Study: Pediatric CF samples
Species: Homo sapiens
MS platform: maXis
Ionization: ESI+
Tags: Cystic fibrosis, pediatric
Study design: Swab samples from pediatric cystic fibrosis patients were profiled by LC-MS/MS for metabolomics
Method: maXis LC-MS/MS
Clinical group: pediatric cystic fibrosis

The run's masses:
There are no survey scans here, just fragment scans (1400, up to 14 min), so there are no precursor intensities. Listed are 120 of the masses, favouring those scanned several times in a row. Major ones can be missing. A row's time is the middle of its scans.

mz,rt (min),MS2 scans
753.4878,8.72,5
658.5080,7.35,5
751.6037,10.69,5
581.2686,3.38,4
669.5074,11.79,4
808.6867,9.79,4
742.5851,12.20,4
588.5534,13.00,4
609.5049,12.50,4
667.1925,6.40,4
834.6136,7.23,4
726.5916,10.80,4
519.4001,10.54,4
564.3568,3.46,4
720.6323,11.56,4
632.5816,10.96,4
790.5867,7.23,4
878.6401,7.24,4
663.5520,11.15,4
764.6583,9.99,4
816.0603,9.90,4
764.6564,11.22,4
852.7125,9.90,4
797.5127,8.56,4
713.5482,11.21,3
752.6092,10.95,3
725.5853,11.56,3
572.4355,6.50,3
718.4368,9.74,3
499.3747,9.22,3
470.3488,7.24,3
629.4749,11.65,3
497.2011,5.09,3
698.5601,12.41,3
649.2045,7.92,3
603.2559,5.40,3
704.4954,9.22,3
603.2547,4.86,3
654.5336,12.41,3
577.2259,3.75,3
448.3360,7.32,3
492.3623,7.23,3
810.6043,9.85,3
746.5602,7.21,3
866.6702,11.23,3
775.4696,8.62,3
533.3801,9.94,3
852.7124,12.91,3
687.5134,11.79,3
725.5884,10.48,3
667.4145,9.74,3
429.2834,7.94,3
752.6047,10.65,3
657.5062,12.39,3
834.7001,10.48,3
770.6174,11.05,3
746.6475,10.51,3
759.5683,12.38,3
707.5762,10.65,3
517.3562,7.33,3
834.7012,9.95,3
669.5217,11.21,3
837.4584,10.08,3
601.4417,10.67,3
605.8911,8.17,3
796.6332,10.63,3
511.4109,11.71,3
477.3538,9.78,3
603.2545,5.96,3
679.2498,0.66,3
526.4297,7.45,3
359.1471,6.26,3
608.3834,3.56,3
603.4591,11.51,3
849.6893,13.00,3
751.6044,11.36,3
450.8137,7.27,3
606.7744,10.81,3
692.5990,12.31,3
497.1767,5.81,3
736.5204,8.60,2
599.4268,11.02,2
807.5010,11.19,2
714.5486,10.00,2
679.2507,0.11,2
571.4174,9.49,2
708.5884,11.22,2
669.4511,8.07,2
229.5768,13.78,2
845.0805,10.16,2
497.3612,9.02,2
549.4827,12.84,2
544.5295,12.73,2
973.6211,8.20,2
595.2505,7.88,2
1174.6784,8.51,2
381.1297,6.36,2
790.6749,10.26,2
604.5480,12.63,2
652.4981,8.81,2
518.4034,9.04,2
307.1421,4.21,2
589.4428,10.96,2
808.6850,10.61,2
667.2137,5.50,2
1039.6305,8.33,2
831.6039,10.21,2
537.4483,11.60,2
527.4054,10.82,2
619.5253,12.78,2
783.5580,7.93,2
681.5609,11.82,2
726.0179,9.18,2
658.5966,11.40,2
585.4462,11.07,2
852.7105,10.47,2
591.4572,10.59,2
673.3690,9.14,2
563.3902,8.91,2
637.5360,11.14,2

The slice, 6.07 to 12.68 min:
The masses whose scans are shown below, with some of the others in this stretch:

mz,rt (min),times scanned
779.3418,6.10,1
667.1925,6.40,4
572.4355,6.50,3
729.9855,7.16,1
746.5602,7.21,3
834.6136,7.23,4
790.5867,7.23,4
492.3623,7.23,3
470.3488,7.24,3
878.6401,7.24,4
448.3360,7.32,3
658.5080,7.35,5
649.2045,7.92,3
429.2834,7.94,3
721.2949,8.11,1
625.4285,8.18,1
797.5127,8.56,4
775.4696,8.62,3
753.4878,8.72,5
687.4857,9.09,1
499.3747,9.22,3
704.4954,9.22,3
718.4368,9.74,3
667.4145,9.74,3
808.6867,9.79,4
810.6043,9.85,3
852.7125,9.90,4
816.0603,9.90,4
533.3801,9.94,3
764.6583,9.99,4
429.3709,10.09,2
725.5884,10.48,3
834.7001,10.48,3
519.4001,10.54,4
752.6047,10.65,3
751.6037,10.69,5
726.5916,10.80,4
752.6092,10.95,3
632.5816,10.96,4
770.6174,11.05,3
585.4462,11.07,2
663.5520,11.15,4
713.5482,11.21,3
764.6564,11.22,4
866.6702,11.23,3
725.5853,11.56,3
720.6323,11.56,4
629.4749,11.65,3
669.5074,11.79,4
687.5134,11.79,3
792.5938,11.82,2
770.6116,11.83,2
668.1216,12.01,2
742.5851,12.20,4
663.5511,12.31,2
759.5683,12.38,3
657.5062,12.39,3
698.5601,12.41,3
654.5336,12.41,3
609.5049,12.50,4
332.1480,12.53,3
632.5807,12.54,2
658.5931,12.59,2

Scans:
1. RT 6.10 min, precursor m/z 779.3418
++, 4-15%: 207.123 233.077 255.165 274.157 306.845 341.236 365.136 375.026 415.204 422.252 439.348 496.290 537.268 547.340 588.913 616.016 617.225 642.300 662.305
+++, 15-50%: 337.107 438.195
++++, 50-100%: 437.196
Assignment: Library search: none. Formula: undetermined.

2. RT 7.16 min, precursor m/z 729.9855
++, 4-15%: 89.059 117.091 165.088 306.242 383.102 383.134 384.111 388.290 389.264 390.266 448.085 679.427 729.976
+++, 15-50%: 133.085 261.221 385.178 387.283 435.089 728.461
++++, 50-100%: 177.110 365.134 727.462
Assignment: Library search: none. Formula: undetermined. Fragments with one fitting formula: 117.091 C6H13O2+, 89.059 C4H9O2+.

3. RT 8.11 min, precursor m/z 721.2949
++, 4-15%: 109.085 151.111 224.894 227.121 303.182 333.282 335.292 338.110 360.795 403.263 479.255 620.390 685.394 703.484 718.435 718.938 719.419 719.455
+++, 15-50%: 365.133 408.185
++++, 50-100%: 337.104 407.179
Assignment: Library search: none. Tentative formulas, best first: C39H49N2O7S2+, score 0.31.

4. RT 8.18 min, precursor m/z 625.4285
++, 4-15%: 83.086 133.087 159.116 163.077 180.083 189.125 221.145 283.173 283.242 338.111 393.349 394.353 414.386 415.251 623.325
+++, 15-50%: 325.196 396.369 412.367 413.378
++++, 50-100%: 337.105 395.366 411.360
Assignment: The ion is C35H61O9+. (p = 0.90). Class: Steroids and steroid derivatives.
Annotated peaks: 413.378 C29H49O+; 412.367 C29H48O+•; 411.360 C29H47O+; 395.366 C29H47+; 283.242 C21H31+; 283.173 C12H27O7+; 159.116 C12H15+; 83.086 C6H11+

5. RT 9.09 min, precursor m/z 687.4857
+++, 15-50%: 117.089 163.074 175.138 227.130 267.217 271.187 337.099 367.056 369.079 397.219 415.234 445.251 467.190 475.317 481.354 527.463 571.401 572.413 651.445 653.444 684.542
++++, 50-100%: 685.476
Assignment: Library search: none. Formula: undetermined.

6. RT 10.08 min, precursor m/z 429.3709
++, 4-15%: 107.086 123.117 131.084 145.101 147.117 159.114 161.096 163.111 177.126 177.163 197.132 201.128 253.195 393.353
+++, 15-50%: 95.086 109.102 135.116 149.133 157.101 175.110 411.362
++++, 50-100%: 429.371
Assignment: The ion is C29H49O2+. (p = 0.99).
Annotated peaks: 429.371 C29H49O2+ precursor; 411.362 C29H47O+ loss of H2O; 201.128 C14H17O+; 197.132 C15H17+; 177.163 C13H21+; 163.111 C11H15O+; 161.096 C11H13O+; 157.101 C12H13+; 149.133 C11H17+; 147.117 C11H15+; 145.101 C11H13+; 135.116 C10H15+; 123.117 C9H15+; 109.102 C8H13+; 107.086 C8H11+; 95.086 C7H11+

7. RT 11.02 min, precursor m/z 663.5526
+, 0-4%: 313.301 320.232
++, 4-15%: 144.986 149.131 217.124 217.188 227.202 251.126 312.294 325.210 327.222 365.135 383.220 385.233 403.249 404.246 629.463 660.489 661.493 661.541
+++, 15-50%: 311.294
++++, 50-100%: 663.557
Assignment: Ion formula probably C41H75O6+.

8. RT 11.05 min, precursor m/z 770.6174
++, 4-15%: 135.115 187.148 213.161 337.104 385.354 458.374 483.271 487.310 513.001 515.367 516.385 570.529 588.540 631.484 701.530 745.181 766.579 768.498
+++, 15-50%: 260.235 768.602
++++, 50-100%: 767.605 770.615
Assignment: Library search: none. Formula: undetermined.

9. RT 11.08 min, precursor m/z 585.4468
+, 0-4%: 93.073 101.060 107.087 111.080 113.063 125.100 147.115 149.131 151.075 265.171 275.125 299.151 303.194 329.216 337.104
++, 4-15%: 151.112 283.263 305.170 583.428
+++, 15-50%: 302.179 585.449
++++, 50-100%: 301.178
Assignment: Likely formula C37H60O5 ([M+H]+, ion C37H61O5+). This scan alone may not settle the call. (p = 0.70).
Candidates for C37H60O5 [M+H]+, with the chance of each: Hericene C, CCCCCCCCCCCCCCCCCC(=O)OCc1cc(OC)c(CC=C(C)CCC=C(C)C)c(O)c1C=O 0.30; CCCCCCCCC=CCCCCCCCC(=O)OCc1cc(OC)c(CC=C(C)CCC=C(C)C)c(O)c1CO 0.03; something else 0.67
Annotated peaks: 585.449 C37H61O5+ precursor; 301.178 C19H25O3+; 283.263 C18H35O2+; 151.112 C10H15O+

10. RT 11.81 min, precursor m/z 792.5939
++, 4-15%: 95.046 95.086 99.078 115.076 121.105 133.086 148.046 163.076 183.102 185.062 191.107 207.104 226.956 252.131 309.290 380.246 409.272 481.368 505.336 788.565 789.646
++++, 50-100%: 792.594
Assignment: The ion is C44H83NNaO9+. This ion alone may not settle the call.

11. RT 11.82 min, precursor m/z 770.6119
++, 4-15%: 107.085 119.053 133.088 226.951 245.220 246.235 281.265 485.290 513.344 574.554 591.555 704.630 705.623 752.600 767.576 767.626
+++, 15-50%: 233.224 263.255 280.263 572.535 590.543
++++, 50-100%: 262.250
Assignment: The ion is C44H84NO9+.

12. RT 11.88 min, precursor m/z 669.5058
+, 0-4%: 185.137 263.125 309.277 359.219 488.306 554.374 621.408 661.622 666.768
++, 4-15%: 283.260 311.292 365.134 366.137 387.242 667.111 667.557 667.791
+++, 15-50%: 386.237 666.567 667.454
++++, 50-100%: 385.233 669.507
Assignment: Ion formula probably C42H69O6+. This scan alone may not settle the call. Much of the strong signal is not assigned to this ion.

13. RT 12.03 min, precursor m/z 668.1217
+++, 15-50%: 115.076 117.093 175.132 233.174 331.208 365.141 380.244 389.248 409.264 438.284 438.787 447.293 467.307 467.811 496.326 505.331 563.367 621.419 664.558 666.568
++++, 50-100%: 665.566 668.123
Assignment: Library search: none. Formula: undetermined. Fragments with one fitting formula: 115.076 C6H11O2+.

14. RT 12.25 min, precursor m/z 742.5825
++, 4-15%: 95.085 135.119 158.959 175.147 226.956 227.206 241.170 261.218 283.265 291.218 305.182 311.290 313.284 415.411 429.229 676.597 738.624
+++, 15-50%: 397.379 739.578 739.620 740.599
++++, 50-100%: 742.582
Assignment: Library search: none. Formula: undetermined. Fragments with one fitting formula: 95.085 C7H11+.

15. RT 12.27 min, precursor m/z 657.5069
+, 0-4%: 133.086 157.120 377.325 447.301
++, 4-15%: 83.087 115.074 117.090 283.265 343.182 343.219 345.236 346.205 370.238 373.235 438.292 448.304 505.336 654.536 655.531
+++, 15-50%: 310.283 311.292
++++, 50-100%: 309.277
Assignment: Ion formula probably C39H70NaO6+. This ion alone may not settle the call. (p = 0.64).
Annotated peaks: 373.235 C21H34NaO4+; 311.292 C20H39O2+; 309.277 C20H37O2+; 117.090 C6H13O2+

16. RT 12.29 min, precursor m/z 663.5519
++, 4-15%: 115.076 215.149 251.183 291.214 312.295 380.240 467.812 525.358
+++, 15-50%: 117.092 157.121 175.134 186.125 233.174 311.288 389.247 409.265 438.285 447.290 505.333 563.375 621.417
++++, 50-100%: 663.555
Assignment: Ion formula probably C41H75O6+. This scan alone may not settle the call. Much of the strong signal is not assigned to this ion.

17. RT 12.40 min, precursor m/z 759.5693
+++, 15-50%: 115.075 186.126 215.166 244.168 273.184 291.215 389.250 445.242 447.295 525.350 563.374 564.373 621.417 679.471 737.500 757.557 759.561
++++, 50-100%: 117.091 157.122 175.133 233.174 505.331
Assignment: Ion formula probably C42H81NO8P+. The selected precursor is its M+1 isotope peak.

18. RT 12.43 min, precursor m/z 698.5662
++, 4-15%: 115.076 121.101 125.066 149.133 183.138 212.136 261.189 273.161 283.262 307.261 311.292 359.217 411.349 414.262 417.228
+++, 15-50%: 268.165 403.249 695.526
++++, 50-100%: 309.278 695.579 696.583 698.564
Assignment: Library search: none. Formula: undetermined. Fragments with one fitting formula: 149.133 C11H17+, 121.101 C9H13+, 115.076 C6H11O2+.

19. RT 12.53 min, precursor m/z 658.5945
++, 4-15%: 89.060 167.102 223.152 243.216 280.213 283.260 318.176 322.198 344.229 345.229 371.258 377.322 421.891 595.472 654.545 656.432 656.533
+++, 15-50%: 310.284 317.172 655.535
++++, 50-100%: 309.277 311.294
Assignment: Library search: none. Tentative formulas, best first: C39H80NO6+, score 0.52. If right, neutral C39H76O6, [M+NH4]+. Under C39H80NO6+: fragments: 311.294 C20H39O2+, 309.277 C20H37O2+.

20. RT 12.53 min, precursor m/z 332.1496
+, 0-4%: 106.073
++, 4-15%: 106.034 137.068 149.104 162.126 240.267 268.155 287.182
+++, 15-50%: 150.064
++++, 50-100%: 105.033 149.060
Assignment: Ion formula probably C18H22NO5+. This scan alone may not settle the call.

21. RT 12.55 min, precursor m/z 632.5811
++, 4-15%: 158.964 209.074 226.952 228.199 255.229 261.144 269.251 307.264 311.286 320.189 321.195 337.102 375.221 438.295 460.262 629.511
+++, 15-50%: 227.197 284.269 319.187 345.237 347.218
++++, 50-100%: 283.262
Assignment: The ion is C37H78NO6+. This scan alone may not settle the call.

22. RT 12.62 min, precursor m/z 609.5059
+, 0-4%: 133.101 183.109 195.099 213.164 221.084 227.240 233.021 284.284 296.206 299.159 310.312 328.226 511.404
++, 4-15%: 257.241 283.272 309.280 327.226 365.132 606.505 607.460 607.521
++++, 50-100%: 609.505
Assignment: Ion formula probably C37H69O6+. This scan alone may not settle the call.

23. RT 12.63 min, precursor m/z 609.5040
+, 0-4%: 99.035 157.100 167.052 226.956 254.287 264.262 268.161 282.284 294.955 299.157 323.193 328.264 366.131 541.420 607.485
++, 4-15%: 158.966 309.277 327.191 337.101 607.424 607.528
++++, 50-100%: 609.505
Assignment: Ion formula probably C37H69O6+. This scan alone may not settle the call.

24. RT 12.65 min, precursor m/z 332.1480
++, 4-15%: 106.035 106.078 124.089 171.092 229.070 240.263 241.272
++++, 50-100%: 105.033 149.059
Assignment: Likely Diethylene glycol dibenzoate, O=C(OCCOCCOC(=O)c1ccccc1)c1ccccc1 (C18H18O5, [M+NH4]+). This scan alone may not settle the call. (p = 0.78).
Candidates for C18H18O5 [M+NH4]+, with the chance of each: Diethylene glycol dibenzoate, O=C(OCCOCCOC(=O)c1ccccc1)c1ccccc1 0.78; something else 0.22
Annotated peaks: 149.059 C9H9O2+ (*CCOC(=O)c1ccccc1); 105.033 C7H5O+ benzoyl

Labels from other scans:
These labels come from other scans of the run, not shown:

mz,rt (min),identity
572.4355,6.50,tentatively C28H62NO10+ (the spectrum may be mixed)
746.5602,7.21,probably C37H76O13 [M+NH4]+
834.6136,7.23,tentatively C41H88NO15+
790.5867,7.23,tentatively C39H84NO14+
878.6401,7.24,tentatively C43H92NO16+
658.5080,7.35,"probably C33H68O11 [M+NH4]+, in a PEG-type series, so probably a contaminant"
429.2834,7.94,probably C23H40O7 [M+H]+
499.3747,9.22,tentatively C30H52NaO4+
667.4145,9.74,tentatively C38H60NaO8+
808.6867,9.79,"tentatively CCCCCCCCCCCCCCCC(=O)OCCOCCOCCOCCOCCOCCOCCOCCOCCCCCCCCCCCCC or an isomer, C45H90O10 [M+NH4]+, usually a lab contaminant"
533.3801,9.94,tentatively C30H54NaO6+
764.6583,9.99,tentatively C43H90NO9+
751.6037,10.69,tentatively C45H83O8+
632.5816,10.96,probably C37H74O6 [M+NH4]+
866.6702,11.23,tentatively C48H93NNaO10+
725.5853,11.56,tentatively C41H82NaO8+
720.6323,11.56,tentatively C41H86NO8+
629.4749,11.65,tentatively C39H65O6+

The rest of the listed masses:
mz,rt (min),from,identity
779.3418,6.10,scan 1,unlabelled
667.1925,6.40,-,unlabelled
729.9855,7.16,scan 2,unlabelled
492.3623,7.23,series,"likely an ethoxylated polymer, one of a series with steps of C2H4O"
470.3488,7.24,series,"likely an ethoxylated polymer, one of a series with steps of C2H4O"
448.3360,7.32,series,"likely an ethoxylated polymer, one of a series with steps of C2H4O"
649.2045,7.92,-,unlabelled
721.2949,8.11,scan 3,unlabelled
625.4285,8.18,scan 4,C35H61O9+
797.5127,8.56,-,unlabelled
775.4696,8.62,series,"likely an ethoxylated polymer, one of a series with steps of C2H4O"
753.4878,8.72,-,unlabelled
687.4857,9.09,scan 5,unlabelled
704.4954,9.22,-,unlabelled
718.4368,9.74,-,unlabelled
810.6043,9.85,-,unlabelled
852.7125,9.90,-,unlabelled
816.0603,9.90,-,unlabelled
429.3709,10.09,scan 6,C29H49O2+
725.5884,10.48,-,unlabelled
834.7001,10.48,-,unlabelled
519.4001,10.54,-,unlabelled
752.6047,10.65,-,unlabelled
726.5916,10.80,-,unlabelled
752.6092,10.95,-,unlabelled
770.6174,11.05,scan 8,unlabelled
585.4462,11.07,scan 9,probably C37H60O5 [M+H]+
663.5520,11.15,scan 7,tentatively C41H75O6+
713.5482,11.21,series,"likely an ethoxylated polymer, one of a series with steps of C2H4O"
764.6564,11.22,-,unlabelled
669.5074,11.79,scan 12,tentatively C42H69O6+ (the spectrum may be mixed)
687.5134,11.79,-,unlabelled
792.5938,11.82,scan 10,probably C44H83NNaO9+
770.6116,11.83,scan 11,probably C44H84NO9+
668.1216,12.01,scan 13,unlabelled
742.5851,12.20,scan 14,unlabelled
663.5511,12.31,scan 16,tentatively C41H75O6+ (the spectrum may be mixed)
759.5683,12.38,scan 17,perhaps an isotope peak of C42H81NO8P+
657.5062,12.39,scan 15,tentatively C39H70NaO6+
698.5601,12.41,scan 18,unlabelled
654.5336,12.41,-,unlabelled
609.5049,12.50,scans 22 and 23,tentatively C37H69O6+
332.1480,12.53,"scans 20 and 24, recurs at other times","likely Diethylene glycol dibenzoate, C18H18O5 [M+NH4]+, usually a lab contaminant (perhaps background, or a peak's tail)"
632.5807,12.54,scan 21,probably C37H78NO6+
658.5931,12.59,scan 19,unlabelled